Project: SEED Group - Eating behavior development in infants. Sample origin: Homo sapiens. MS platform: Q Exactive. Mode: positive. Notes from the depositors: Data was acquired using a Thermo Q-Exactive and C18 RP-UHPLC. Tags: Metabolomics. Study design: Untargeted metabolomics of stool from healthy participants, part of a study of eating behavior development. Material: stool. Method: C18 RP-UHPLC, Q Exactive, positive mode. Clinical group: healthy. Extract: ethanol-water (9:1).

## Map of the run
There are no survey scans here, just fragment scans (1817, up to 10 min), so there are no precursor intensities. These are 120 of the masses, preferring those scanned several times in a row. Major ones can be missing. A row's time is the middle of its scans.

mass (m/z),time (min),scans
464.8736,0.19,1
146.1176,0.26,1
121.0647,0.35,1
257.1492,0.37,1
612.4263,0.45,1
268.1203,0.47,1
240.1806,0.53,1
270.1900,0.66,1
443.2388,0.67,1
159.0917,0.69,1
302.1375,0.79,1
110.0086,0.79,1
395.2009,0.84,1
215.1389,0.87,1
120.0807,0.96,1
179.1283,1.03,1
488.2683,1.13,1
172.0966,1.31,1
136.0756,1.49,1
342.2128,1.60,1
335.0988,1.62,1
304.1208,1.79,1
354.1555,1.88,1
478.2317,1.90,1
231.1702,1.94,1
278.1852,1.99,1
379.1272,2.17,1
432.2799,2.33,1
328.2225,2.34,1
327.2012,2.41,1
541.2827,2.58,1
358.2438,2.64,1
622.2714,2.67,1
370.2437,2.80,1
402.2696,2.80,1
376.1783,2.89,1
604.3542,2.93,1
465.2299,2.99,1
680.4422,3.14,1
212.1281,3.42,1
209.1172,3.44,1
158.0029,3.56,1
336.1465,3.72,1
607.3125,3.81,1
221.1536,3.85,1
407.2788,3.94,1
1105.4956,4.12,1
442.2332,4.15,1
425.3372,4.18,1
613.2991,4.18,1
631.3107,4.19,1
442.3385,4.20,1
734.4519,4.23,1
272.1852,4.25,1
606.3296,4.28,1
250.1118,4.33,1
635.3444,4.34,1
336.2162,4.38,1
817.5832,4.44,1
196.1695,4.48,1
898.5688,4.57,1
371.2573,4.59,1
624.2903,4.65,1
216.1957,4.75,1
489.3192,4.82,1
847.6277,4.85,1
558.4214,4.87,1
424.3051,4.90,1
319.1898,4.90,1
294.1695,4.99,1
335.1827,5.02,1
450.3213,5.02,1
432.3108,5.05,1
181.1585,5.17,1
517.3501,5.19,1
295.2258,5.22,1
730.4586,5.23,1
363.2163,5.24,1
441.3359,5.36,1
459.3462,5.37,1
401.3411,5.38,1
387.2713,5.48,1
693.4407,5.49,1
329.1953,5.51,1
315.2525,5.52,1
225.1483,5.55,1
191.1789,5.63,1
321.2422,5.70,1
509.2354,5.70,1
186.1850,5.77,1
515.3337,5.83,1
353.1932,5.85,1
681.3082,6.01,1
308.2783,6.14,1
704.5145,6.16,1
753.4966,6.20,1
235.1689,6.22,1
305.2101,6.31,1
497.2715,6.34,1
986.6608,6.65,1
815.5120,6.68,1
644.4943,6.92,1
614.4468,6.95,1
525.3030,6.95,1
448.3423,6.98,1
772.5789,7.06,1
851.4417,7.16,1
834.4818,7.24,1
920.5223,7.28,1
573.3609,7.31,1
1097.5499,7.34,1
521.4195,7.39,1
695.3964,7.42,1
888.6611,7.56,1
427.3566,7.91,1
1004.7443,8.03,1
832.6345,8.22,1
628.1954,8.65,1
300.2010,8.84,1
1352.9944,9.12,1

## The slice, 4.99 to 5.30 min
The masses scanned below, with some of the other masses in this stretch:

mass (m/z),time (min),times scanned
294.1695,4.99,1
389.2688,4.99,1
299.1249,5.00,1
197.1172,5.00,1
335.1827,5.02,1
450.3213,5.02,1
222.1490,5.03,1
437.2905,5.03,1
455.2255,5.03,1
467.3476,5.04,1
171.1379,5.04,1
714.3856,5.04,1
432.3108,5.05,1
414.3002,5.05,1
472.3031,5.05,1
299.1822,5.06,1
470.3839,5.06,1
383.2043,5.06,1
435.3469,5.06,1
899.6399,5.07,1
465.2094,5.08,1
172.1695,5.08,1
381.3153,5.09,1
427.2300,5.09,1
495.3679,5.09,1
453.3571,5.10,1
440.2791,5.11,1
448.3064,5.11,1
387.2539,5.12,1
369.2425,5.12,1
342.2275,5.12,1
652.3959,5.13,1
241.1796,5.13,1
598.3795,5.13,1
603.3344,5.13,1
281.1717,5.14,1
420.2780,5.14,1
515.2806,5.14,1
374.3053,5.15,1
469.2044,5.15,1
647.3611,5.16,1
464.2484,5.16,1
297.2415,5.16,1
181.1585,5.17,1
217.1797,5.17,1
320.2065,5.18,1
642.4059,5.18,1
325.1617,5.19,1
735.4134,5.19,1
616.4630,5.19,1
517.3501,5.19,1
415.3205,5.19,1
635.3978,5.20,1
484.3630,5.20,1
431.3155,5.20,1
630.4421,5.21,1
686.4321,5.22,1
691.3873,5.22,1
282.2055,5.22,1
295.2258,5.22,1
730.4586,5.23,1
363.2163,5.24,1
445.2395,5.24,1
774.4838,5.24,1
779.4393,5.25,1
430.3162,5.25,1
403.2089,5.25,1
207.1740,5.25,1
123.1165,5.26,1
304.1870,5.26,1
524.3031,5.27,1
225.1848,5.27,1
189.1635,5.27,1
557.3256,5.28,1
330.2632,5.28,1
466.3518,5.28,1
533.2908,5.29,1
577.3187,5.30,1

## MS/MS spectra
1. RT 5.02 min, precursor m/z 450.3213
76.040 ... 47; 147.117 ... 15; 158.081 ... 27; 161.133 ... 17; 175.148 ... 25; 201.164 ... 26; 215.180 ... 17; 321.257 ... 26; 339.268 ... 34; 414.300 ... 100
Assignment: [M+H]+, C26H43NO5, C12CCC(C(C)CCC(=O)NCC(=O)O)C1(C)CCC1C2C(O)CC2CC(O)CCC21C, Glycoursodeoxycholic acid [level 2].
Peak formulas, by exact mass:
- 76.040: C2H6NO2+
- 147.117: C11H15+
- 158.081: C7H12NO3+
- 161.133: C12H17+
- 175.148: C13H19+
- 201.164: C15H21+
- 215.180: C16H23+
- 321.257: C24H33+
- 339.268: C24H35O+
- 414.300: C26H40NO3+ (loss of 2 H2O)

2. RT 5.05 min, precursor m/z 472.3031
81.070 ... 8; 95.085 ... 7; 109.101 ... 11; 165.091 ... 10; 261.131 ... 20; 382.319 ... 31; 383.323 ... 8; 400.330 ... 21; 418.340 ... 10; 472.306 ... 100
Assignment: Comes out with scan 1, and the two masses fit one molecule, C26H43NO5, as [M+H]+ there and [M+Na]+ here. [M+Na]+ of C26H43NO5; probably Glycoursodeoxycholic acid, CC(CCC(=O)NCC(=O)O)C1CCC2C3C(O)CC4CC(O)CCC4(C)C3CCC12C or a near isomer. This ion alone may not settle the call. (p = 0.82).
Peak formulas, by exact mass:
- 81.070: C6H9+
- 95.085: C7H11+
- 109.101: C8H13+
- 165.091: C10H13O2+
- 382.319: C25H43NaO+•
- 472.306: precursor

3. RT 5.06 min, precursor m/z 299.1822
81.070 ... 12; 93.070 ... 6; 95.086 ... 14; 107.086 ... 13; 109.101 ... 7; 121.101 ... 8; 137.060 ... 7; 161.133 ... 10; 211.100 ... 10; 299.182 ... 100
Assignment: By mass alone: 161.133 C12H17+, 109.101 C8H13+, 107.086 C8H11+, 95.086 C7H11+, 93.070 C7H9+, 81.070 C6H9+. No formula scored well. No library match.

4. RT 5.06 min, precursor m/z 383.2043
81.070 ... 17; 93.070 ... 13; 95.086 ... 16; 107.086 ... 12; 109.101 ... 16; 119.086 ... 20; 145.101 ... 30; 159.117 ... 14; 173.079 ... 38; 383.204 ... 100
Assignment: By mass alone: 159.117 C12H15+, 145.101 C11H13+, 119.086 C9H11+, 109.101 C8H13+, 107.086 C8H11+, 95.086 C7H11+, 93.070 C7H9+, 81.070 C6H9+. No formula scored well. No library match.

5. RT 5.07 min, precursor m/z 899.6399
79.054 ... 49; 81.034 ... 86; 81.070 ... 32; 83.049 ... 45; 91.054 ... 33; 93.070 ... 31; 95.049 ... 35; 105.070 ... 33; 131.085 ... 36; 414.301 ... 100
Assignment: Best ion formula, uncertain: C52H87N2O10+. A better scan would help confirm this. (p = 0.83).
Candidates for C26H43NO5 [2M+H]+, with the chance of each:
- glycodeoxycholic acid, CC(CCC(=O)NCC(=O)O)C1CCC2C3CCC4CC(O)CCC4(C)C3CC(O)C12C, p=25%
- Glycoursodeoxycholic acid, CC(CCC(=O)NCC(=O)O)C1CCC2C3C(O)CC4CC(O)CCC4(C)C3CCC12C, p=21%
- Glycohyodeoxycholic acid, CC(CCC(=O)NCC(=O)O)C1CCC2C3CC(O)C4CC(O)CCC4(C)C3CCC12C, p=3%
- other, p=51%
Peak formulas, by exact mass:
- 79.054: C6H7+
- 81.034: C5H5O+
- 81.070: C6H9+
- 83.049: C5H7O+
- 91.054: C7H7+
- 93.070: C7H9+
- 95.049: C6H7O+
- 105.070: C8H9+
- 131.085: C10H11+
- 414.301: C26H40NO3+

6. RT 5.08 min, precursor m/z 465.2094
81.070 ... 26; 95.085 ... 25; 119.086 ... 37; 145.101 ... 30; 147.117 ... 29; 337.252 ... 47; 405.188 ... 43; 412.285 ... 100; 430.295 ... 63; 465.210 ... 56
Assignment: Likely formula C22H34O9 ([M+Na]+, ion C22H34NaO9+). A better scan would help confirm this. (p = 0.91).
Peak formulas, by exact mass:
- 81.070: C6H9+
- 95.085: C7H11+
- 119.086: C9H11+
- 145.101: C11H13+
- 147.117: C11H15+
- 405.188: C20H30NaO7+ (loss of C2H4O2)
- 465.210: precursor

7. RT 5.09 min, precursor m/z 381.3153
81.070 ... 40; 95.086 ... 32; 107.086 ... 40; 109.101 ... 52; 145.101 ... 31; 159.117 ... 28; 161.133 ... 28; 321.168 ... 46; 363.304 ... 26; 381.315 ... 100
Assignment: Losses from the precursor: H2O to 363.304. By mass alone: 161.133 C12H17+, 159.117 C12H15+, 145.101 C11H13+, 109.101 C8H13+, 107.086 C8H11+, 95.086 C7H11+, 81.070 C6H9+. No formula scored well. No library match.

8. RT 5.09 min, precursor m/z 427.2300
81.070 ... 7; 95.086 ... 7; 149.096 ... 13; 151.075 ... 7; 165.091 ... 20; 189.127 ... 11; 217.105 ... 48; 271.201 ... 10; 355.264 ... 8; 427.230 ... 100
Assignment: Best ion formula, uncertain: C20H36NaO8+. This ion alone may not settle the call. (p = 0.74).
Peak formulas, by exact mass:
- 81.070: C6H9+
- 95.086: C7H11+
- 149.096: C10H13O+
- 151.075: C9H11O2+
- 165.091: C10H13O2+
- 189.127: C13H17O+
- 217.105: C8H18NaO5+
- 427.230: precursor

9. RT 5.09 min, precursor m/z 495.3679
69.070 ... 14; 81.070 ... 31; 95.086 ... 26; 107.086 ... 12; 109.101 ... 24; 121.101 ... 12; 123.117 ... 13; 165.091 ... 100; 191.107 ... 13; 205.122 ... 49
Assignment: Likely formula C29H50O6 ([M+H]+, ion C29H51O6+). (p = 0.91).
Peak formulas, by exact mass:
- 69.070: C5H9+
- 81.070: C6H9+
- 95.086: C7H11+
- 107.086: C8H11+
- 109.101: C8H13+
- 123.117: C9H15+
- 165.091: C10H13O2+
- 191.107: C12H15O2+
- 205.122: C13H17O2+

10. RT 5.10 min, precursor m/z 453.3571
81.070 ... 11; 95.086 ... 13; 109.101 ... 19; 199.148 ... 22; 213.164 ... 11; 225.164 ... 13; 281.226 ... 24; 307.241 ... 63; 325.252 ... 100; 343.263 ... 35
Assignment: Ion formula C27H49O5+; adduct and structure open. Much of the strong signal is not assigned to this ion.

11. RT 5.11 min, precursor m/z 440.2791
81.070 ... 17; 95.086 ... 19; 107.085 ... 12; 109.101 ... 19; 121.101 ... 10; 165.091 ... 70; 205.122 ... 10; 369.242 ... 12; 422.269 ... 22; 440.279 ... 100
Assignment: Ion formula C27H38NO4+; adduct and structure open. (p = 0.94).
Peak formulas, by exact mass:
- 81.070: C6H9+
- 95.086: C7H11+
- 107.085: C8H11+
- 109.101: C8H13+
- 165.091: C10H13O2+
- 205.122: C13H17O2+
- 369.242: C24H33O3+ (loss of C3H5NO)
- 422.269: C27H36NO3+ (loss of H2O)
- 440.279: precursor

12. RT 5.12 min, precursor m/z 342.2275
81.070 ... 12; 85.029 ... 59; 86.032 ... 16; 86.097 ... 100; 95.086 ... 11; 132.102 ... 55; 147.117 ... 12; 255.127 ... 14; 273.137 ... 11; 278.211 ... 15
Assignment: acylcarnitine; CAR 11:2;O; C18H31NO5; [M+H]+. Only the carbons, unsaturation and extra oxygens of the chain are known.
Peak formulas, by exact mass:
- 81.070: C6H9+
- 85.029: C4H5O2+
- 86.097: C5H12N+
- 95.086: C7H11+
- 132.102: C6H14NO2+
- 147.117: C11H15+
- 278.211: C17H28NO2+ (loss of CH2O2 + H2O)

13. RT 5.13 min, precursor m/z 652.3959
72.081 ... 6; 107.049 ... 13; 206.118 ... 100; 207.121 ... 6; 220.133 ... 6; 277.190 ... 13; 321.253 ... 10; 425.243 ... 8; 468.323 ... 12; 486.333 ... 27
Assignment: By mass alone: 107.049 C7H7O+, 72.081 C4H10N+. Tentative formulas, best first: C37H54N3O7+ 0.29. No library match.

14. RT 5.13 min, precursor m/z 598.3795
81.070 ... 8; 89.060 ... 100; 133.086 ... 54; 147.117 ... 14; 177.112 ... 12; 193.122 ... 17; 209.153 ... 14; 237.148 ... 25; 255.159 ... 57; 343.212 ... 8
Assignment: Likely formula C28H52O12 ([M+NH4]+, ion C28H56NO12+). (p = 0.94).
Peak formulas, by exact mass:
- 81.070: C6H9+
- 89.060: C4H9O2+
- 133.086: C6H13O3+
- 147.117: C11H15+
- 177.112: C8H17O4+
- 193.122: C12H17O2+
- 209.153: C13H21O2+
- 237.148: C14H21O3+
- 255.159: C14H23O4+

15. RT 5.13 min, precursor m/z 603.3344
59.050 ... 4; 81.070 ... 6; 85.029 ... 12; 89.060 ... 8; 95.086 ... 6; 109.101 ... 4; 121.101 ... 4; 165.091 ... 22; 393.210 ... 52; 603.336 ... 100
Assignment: Elutes with scan 14, and together they fit one molecule, C28H52O12, as [M+NH4]+ there and [M+Na]+ here. That would make the ion C28H52NaO12+.
Peak formulas, by exact mass:
- 59.050: C3H7O+
- 81.070: C6H9+
- 85.029: C4H5O2+
- 89.060: C4H9O2+
- 95.086: C7H11+
- 109.101: C8H13+
- 165.091: C10H13O2+
- 393.210: C16H34NaO9+
- 603.336: precursor

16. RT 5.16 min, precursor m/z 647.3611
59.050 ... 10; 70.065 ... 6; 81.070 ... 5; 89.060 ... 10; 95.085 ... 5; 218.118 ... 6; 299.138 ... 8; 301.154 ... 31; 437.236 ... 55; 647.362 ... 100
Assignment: By mass alone: 95.085 C7H11+, 89.060 C4H9O2+, 81.070 C6H9+, 70.065 C4H8N+, 59.050 C3H7O+. Often a marker: 89.060 (polyethylene glycol unit); isomers are possible. No formula scored well. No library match.

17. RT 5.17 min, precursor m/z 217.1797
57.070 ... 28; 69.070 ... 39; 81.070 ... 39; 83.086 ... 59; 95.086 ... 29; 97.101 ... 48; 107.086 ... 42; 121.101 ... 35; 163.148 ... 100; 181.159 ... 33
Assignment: Likely formula C12H24O3 ([M+H]+, ion C12H25O3+). (p = 0.98).
Peak formulas, by exact mass:
- 57.070: C4H9+
- 69.070: C5H9+
- 81.070: C6H9+
- 83.086: C6H11+
- 95.086: C7H11+
- 97.101: C7H13+
- 107.086: C8H11+
- 163.148: C12H19+ (loss of 3 H2O)
- 181.159: C12H21O+ (loss of 2 H2O)

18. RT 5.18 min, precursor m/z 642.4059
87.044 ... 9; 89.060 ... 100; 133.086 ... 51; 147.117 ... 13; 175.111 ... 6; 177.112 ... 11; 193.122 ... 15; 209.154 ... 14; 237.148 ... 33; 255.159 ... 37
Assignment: Likely formula C30H56O13 ([M+NH4]+, ion C30H60NO13+). (p = 0.92).
Peak formulas, by exact mass:
- 87.044: C4H7O2+
- 89.060: C4H9O2+
- 133.086: C6H13O3+
- 147.117: C11H15+
- 175.111: C12H15O+
- 177.112: C8H17O4+
- 193.122: C12H17O2+
- 209.154: C13H21O2+
- 237.148: C14H21O3+
- 255.159: C14H23O4+

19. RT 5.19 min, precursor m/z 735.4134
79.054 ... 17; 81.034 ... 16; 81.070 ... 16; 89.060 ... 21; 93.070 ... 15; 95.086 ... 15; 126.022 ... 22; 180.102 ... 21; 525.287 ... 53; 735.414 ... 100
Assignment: By mass alone: 95.086 C7H11+, 93.070 C7H9+, 89.060 C4H9O2+, 81.070 C6H9+, 81.034 C5H5O+, 79.054 C6H7+. Often a marker: 89.060 (polyethylene glycol unit); isomers are possible. No formula scored well. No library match.

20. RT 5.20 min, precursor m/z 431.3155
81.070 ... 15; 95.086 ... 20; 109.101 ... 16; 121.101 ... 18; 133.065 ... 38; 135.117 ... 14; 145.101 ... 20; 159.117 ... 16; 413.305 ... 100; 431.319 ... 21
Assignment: Ion formula C27H43O4+; adduct and structure open. (p = 1.00).
Peak formulas, by exact mass:
- 81.070: C6H9+
- 95.086: C7H11+
- 109.101: C8H13+
- 133.065: C9H9O+
- 135.117: C10H15+
- 145.101: C11H13+
- 159.117: C12H15+
- 413.305: C27H41O3+ (loss of H2O)
- 431.319: precursor

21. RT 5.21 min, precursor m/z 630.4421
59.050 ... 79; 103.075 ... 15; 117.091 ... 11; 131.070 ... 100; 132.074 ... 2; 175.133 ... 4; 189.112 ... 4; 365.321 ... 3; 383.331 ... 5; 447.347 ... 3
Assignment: Likely formula C30H60O12 ([M+NH4]+, ion C30H64NO12+). (p = 0.95).
Candidates for C30H60O12 [M+NH4]+, with the chance of each:
- CC(O)COC(C)COC(C)COC(C)COC(C)COC(C)COC(C)COC(C)COC(C)COC(C)C(=O)O (in silico), p=11%
- CC(O)COC(C)COC(C)COC(C)COC(C)COC(C)COC(C)COC(C)COC(C)COCCC(=O)O, p=4%
- other, p=85%
Peak formulas, by exact mass:
- 59.050: C3H7O+
- 103.075: C5H11O2+
- 117.091: C6H13O2+
- 131.070: C6H11O3+
- 175.133: C9H19O3+
- 189.112: C9H17O4+

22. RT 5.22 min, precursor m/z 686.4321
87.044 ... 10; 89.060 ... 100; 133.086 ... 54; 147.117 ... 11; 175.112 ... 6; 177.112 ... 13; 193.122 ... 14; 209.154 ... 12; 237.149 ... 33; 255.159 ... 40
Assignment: Likely formula C32H60O14 ([M+NH4]+, ion C32H64NO14+). (p = 0.93).
Peak formulas, by exact mass:
- 87.044: C4H7O2+
- 89.060: C4H9O2+
- 133.086: C6H13O3+
- 147.117: C11H15+
- 175.112: C12H15O+
- 177.112: C8H17O4+
- 193.122: C12H17O2+
- 209.154: C13H21O2+
- 237.149: C14H21O3+
- 255.159: C14H23O4+

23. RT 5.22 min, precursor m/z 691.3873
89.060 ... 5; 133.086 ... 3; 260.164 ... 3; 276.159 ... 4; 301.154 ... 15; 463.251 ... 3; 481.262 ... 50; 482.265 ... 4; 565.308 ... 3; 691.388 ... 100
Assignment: Appears at about the same time as scan 22, and the two masses fit one molecule, C32H60O14, as [M+NH4]+ there and [M+Na]+ here. So this ion is probably C32H60NaO14+.
Peak formulas, by exact mass:
- 89.060: C4H9O2+
- 133.086: C6H13O3+
- 463.251: C20H40NaO10+
- 481.262: C20H42NaO11+
- 691.388: precursor

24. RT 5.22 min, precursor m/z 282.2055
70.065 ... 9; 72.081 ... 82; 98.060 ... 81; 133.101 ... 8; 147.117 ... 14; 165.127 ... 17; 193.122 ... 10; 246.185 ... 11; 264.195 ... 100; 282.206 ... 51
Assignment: Likely formula C16H27NO3 ([M+H]+, ion C16H28NO3+). (p = 0.78).
Peak formulas, by exact mass:
- 70.065: C4H8N+
- 72.081: C4H10N+
- 98.060: C5H8NO+
- 133.101: C10H13+
- 147.117: C11H15+
- 165.127: C11H17O+
- 193.122: C12H17O2+ (loss of C4H11NO)
- 246.185: C16H24NO+ (loss of 2 H2O)
- 264.195: C16H26NO2+ (loss of H2O)
- 282.206: precursor

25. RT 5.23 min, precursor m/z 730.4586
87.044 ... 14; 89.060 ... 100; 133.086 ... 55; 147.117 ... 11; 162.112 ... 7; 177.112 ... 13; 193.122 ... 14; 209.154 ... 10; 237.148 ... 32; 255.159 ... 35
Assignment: Best ion formula, uncertain: C34H68NO15+. This ion alone may not settle the call. (p = 0.62).
Peak formulas, by exact mass:
- 87.044: C4H7O2+
- 89.060: C4H9O2+
- 133.086: C6H13O3+
- 147.117: C11H15+
- 162.112: C7H16NO3+
- 177.112: C8H17O4+
- 193.122: C12H17O2+
- 209.154: C13H21O2+
- 237.148: C14H21O3+
- 255.159: C14H23O4+

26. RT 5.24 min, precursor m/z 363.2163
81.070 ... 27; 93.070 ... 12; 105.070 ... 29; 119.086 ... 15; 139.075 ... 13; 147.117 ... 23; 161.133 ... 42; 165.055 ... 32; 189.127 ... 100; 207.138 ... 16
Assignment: Likely formula C21H30O5 ([M+H]+, ion C21H31O5+). (p = 0.81).
Peak formulas, by exact mass:
- 81.070: C6H9+
- 93.070: C7H9+
- 105.070: C8H9+
- 119.086: C9H11+
- 139.075: C8H11O2+
- 147.117: C11H15+
- 161.133: C12H17+
- 165.055: C9H9O3+
- 189.127: C13H17O+
- 207.138: C13H19O2+

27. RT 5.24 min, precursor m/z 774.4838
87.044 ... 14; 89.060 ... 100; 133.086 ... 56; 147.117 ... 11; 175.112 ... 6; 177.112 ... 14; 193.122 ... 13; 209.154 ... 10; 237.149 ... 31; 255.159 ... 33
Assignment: Likely formula C18H34O8 ([2M+NH4]+, ion C36H72NO16+). This ion alone may not settle the call. (p = 0.72).
Peak formulas, by exact mass:
- 87.044: C4H7O2+
- 89.060: C4H9O2+
- 133.086: C6H13O3+
- 147.117: C11H15+
- 175.112: C12H15O+
- 177.112: C8H17O4+
- 193.122: C12H17O2+
- 209.154: C13H21O2+
- 237.149: C14H21O3+
- 255.159: C14H23O4+

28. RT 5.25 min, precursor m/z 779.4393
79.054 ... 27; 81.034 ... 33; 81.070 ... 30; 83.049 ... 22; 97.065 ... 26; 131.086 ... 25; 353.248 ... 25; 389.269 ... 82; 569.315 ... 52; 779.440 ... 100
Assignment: Comes out with scan 27, and the two masses fit one molecule, C18H34O8, as [2M+NH4]+ there and [2M+Na]+ here. From this scan alone: By mass alone: 131.086 C10H11+, 97.065 C6H9O+, 83.049 C5H7O+, 81.070 C6H9+, 81.034 C5H5O+, 79.054 C6H7+. No formula scored well. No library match.

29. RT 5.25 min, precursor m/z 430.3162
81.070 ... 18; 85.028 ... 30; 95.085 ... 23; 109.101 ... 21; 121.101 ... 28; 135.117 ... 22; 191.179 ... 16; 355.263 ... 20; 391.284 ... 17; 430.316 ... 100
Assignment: [M+H]+ of CAR 16:1;O2, C23H43NO6 (rule-based lipid annotation). Only the carbons, unsaturation and extra oxygens of the chain are known.
Peak formulas, by exact mass:
- 81.070: C6H9+
- 85.028: C4H5O2+
- 95.085: C7H11+
- 109.101: C8H13+
- 135.117: C10H15+
- 191.179: C14H23+
- 430.316: precursor

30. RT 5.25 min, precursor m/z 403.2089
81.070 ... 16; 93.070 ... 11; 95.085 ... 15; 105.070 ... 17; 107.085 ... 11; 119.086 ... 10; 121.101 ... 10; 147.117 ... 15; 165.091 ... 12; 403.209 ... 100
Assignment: Likely formula C21H32O6 ([M+Na]+, ion C21H32NaO6+). (p = 0.86).
Peak formulas, by exact mass:
- 81.070: C6H9+
- 93.070: C7H9+
- 95.085: C7H11+
- 105.070: C8H9+
- 107.085: C8H11+
- 119.086: C9H11+
- 147.117: C11H15+
- 165.091: C10H13O2+
- 403.209: precursor

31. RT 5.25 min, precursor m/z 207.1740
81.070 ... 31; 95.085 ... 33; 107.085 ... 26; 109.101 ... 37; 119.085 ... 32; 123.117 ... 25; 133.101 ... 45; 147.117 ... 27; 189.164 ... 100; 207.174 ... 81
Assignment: Ion formula C14H23O+; adduct and structure open. (p = 1.00).
Peak formulas, by exact mass:
- 81.070: C6H9+
- 95.085: C7H11+
- 107.085: C8H11+
- 109.101: C8H13+ (loss of C6H10O)
- 119.085: C9H11+ (loss of C5H12O)
- 123.117: C9H15+ (loss of C5H8O)
- 133.101: C10H13+ (loss of C4H10O)
- 147.117: C11H15+ (loss of C3H8O)
- 189.164: C14H21+ (loss of H2O)
- 207.174: precursor

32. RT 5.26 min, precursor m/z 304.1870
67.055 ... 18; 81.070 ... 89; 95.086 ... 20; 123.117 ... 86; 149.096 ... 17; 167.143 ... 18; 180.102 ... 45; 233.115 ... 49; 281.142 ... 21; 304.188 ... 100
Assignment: Appears at about the same time as scan 24, and the two masses fit one molecule, C16H27NO3, as [M+H]+ there and [M+Na]+ here. So this ion is probably C16H27NNaO3+.
Peak formulas, by exact mass:
- 67.055: C5H7+
- 81.070: C6H9+
- 95.086: C7H11+
- 123.117: C9H15+
- 149.096: C10H13O+
- 167.143: C11H19O+
- 180.102: C10H14NO2+
- 233.115: C12H18NaO3+ (loss of C4H9N)
- 304.188: precursor

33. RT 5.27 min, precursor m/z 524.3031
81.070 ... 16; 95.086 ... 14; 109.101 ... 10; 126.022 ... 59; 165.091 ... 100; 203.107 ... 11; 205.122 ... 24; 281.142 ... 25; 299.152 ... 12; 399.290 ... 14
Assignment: Ion formula C28H46NO6S+; adduct and structure open. (p = 0.99).
Peak formulas, by exact mass:
- 81.070: C6H9+
- 95.086: C7H11+
- 109.101: C8H13+
- 126.022: C2H8NO3S+
- 165.091: C10H13O2+
- 203.107: C13H15O2+
- 205.122: C13H17O2+
- 281.142: C12H25O5S+
- 299.152: C12H27O6S+
- 399.290: C26H39O3+

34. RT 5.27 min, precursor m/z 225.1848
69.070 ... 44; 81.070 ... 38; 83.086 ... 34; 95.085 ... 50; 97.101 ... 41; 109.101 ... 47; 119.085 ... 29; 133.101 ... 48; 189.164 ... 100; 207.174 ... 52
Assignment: Ion formula C14H25O2+; adduct and structure open. (p = 1.00).
Peak formulas, by exact mass:
- 69.070: C5H9+
- 81.070: C6H9+
- 83.086: C6H11+
- 95.085: C7H11+
- 97.101: C7H13+
- 109.101: C8H13+
- 119.085: C9H11+
- 189.164: C14H21+ (loss of 2 H2O)
- 207.174: C14H23O+ (loss of H2O)

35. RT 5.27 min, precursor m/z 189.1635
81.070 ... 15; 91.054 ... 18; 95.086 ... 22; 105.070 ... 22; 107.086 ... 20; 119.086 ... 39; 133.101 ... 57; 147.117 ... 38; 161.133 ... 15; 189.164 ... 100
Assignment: Ion formula C14H21+; adduct and structure open. (p = 1.00).
Candidates for C14H22O [M+H-H2O]+, with the chance of each:
- C=C(C)C1CCC2(C)CCC(O)C=C2C1, p=7%
- CC1(O)CCC2C=CCC3C(C21)C3(C)C (in silico), p=3%
- CC1=CC2(C=CC(C)O2)C(C(C)C)CC1, p=3%
- other, p=87%
Peak formulas, by exact mass:
- 81.070: C6H9+
- 91.054: C7H7+ (loss of C7H14)
- 95.086: C7H11+ (loss of C7H10)
- 105.070: C8H9+ (loss of C6H12)
- 107.086: C8H11+ (loss of C6H10)
- 119.086: C9H11+ (loss of C5H10)
- 133.101: C10H13+ (loss of C4H8)
- 147.117: C11H15+ (loss of C3H6)
- 161.133: C12H17+ (loss of C2H4)
- 189.164: precursor

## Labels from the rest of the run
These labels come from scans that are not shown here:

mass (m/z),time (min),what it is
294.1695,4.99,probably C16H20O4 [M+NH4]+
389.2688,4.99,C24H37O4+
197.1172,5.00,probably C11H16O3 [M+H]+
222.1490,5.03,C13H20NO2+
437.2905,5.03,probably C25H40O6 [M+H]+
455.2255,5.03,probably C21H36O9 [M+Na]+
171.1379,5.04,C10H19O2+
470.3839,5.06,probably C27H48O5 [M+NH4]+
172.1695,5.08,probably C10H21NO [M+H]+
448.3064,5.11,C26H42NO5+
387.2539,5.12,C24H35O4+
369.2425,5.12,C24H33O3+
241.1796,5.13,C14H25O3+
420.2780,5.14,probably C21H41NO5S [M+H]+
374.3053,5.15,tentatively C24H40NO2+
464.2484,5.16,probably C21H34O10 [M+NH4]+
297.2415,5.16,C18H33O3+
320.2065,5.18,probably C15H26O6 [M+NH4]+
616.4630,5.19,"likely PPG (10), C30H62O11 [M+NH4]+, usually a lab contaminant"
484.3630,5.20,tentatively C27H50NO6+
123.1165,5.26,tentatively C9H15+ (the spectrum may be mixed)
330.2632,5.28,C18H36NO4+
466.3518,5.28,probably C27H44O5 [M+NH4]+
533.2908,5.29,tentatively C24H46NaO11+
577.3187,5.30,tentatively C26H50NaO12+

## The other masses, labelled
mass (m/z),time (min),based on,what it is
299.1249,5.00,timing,probably [M+Na]+ of the molecule that gives 294.1695 (C16H20O4)
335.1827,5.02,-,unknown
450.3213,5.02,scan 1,"putatively Glycoursodeoxycholic acid, C26H43NO5 [M+H]+"
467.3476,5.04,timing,probably [M+NH4]+ of the molecule that gives 450.3213 (putatively Glycoursodeoxycholic acid)
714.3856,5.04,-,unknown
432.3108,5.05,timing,probably [M+H-H2O]+ of the molecule that gives 450.3213 (putatively Glycoursodeoxycholic acid)
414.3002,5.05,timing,probably [M+H-2H2O]+ of the molecule that gives 450.3213 (putatively Glycoursodeoxycholic acid)
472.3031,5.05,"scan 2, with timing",probably [M+Na]+ of the molecule that gives 450.3213 (putatively Glycoursodeoxycholic acid)
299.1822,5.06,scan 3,unknown
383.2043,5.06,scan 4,unknown
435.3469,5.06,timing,probably [M+H-H2O]+ of the molecule that gives 470.3839 (C27H48O5)
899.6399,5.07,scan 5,tentatively C52H87N2O10+
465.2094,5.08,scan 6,probably C22H34O9 [M+Na]+
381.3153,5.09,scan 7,unknown
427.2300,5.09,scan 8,tentatively C20H36NaO8+
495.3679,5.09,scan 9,probably C29H50O6 [M+H]+
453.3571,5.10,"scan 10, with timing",probably [M+H]+ of the molecule that gives 470.3839 (C27H48O5)
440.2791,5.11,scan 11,C27H38NO4+
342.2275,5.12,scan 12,"CAR 11:2;O, C18H31NO5 [M+H]+"
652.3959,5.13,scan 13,unknown
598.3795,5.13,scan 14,"probably C28H52O12 [M+NH4]+, in a PEG-type series, so probably a contaminant"
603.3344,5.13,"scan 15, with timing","probably [M+Na]+ of the molecule that gives 598.3795 (C28H52O12), in a PEG-type series, so probably a contaminant"
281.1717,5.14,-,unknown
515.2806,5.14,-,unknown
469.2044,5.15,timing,probably [M+Na]+ of the molecule that gives 464.2484 (C21H34O10)
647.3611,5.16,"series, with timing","probably [M+Na]+ of the molecule that gives 642.4059 (C30H56O13), in a PEG-type series, so probably a contaminant"
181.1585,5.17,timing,probably [M+H-2H2O]+ of the molecule that gives 217.1797 (C12H24O3)
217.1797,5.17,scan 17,probably C12H24O3 [M+H]+
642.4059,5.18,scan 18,"probably C30H56O13 [M+NH4]+, in a PEG-type series, so probably a contaminant"
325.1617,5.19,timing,probably [M+Na]+ of the molecule that gives 320.2065 (C15H26O6)
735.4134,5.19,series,"likely an ethoxylated polymer, one of a series 44.026 Da apart in neutral mass"
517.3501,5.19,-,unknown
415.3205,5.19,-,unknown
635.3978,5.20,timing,probably [M+Na]+ of the molecule that gives 630.4421 (C30H60O12)
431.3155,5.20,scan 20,C27H43O4+
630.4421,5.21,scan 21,probably C30H60O12 [M+NH4]+
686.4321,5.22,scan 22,"probably C32H60O14 [M+NH4]+, in a PEG-type series, so probably a contaminant"
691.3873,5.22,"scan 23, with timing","probably [M+Na]+ of the molecule that gives 686.4321 (C32H60O14), in a PEG-type series, so probably a contaminant"
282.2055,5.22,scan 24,probably C16H27NO3 [M+H]+
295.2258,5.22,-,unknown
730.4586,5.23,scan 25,"tentatively C34H68NO15+, in a PEG-type series, so probably a contaminant"
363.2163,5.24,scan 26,probably C21H30O5 [M+H]+
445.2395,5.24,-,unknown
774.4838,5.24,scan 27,"probably C18H34O8 [2M+NH4]+, in a PEG-type series, so probably a contaminant"
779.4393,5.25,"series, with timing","probably [2M+Na]+ of the molecule that gives 774.4838 (C18H34O8), in a PEG-type series, so probably a contaminant"
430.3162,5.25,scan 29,"CAR 16:1;O2, C23H43NO6 [M+H]+"
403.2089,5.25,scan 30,probably C21H32O6 [M+Na]+
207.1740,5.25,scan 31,C14H23O+
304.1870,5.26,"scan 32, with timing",probably [M+Na]+ of the molecule that gives 282.2055 (C16H27NO3)
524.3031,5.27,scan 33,C28H46NO6S+
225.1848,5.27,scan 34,C14H25O2+
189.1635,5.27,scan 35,C14H21+
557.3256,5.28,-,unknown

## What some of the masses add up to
- At 4.99 min, 2 masses probably come from one molecule, C16H20O4: 294.1695 [M+NH4]+ and 299.1249 [M+Na]+.
- At 5.02 min, 5 masses probably come from one molecule, putatively Glycoursodeoxycholic acid (C26H43NO5): 450.3213 [M+H]+, 472.3031 [M+Na]+, 467.3476 [M+NH4]+, 432.3108 [M+H-H2O]+ and 414.3002 [M+H-2H2O]+.
- At 5.06 min, 3 masses probably come from one molecule, C27H48O5: 470.3839 [M+NH4]+, 453.3571 [M+H]+ and 435.3469 [M+H-H2O]+.
- At 5.13 min, 2 masses probably come from one molecule, C28H52O12, in a PEG-type series, so probably a contaminant: 598.3795 [M+NH4]+ and 603.3344 [M+Na]+.
- At 5.16 min, 2 masses probably come from one molecule, C21H34O10: 464.2484 [M+NH4]+ and 469.2044 [M+Na]+.
- At 5.17 min, 2 masses probably come from one molecule, C12H24O3: 217.1797 [M+H]+ and 181.1585 [M+H-2H2O]+.
- At 5.18 min, 2 masses probably come from one molecule, C15H26O6: 320.2065 [M+NH4]+ and 325.1617 [M+Na]+.
- At 5.18 min, 2 masses probably come from one molecule, C30H56O13, in a PEG-type series, so probably a contaminant: 642.4059 [M+NH4]+ and 647.3611 [M+Na]+.
- At 5.21 min, 2 masses probably come from one molecule, C30H60O12: 630.4421 [M+NH4]+ and 635.3978 [M+Na]+.
- At 5.22 min, 2 masses probably come from one molecule, C32H60O14, in a PEG-type series, so probably a contaminant: 686.4321 [M+NH4]+ and 691.3873 [M+Na]+.
- At 5.22 min, 2 masses probably come from one molecule, C16H27NO3: 282.2055 [M+H]+ and 304.1870 [M+Na]+.
- At 5.24 min, 2 masses probably come from one molecule, C18H34O8, in a PEG-type series, so probably a contaminant: 774.4838 [2M+NH4]+ and 779.4393 [2M+Na]+.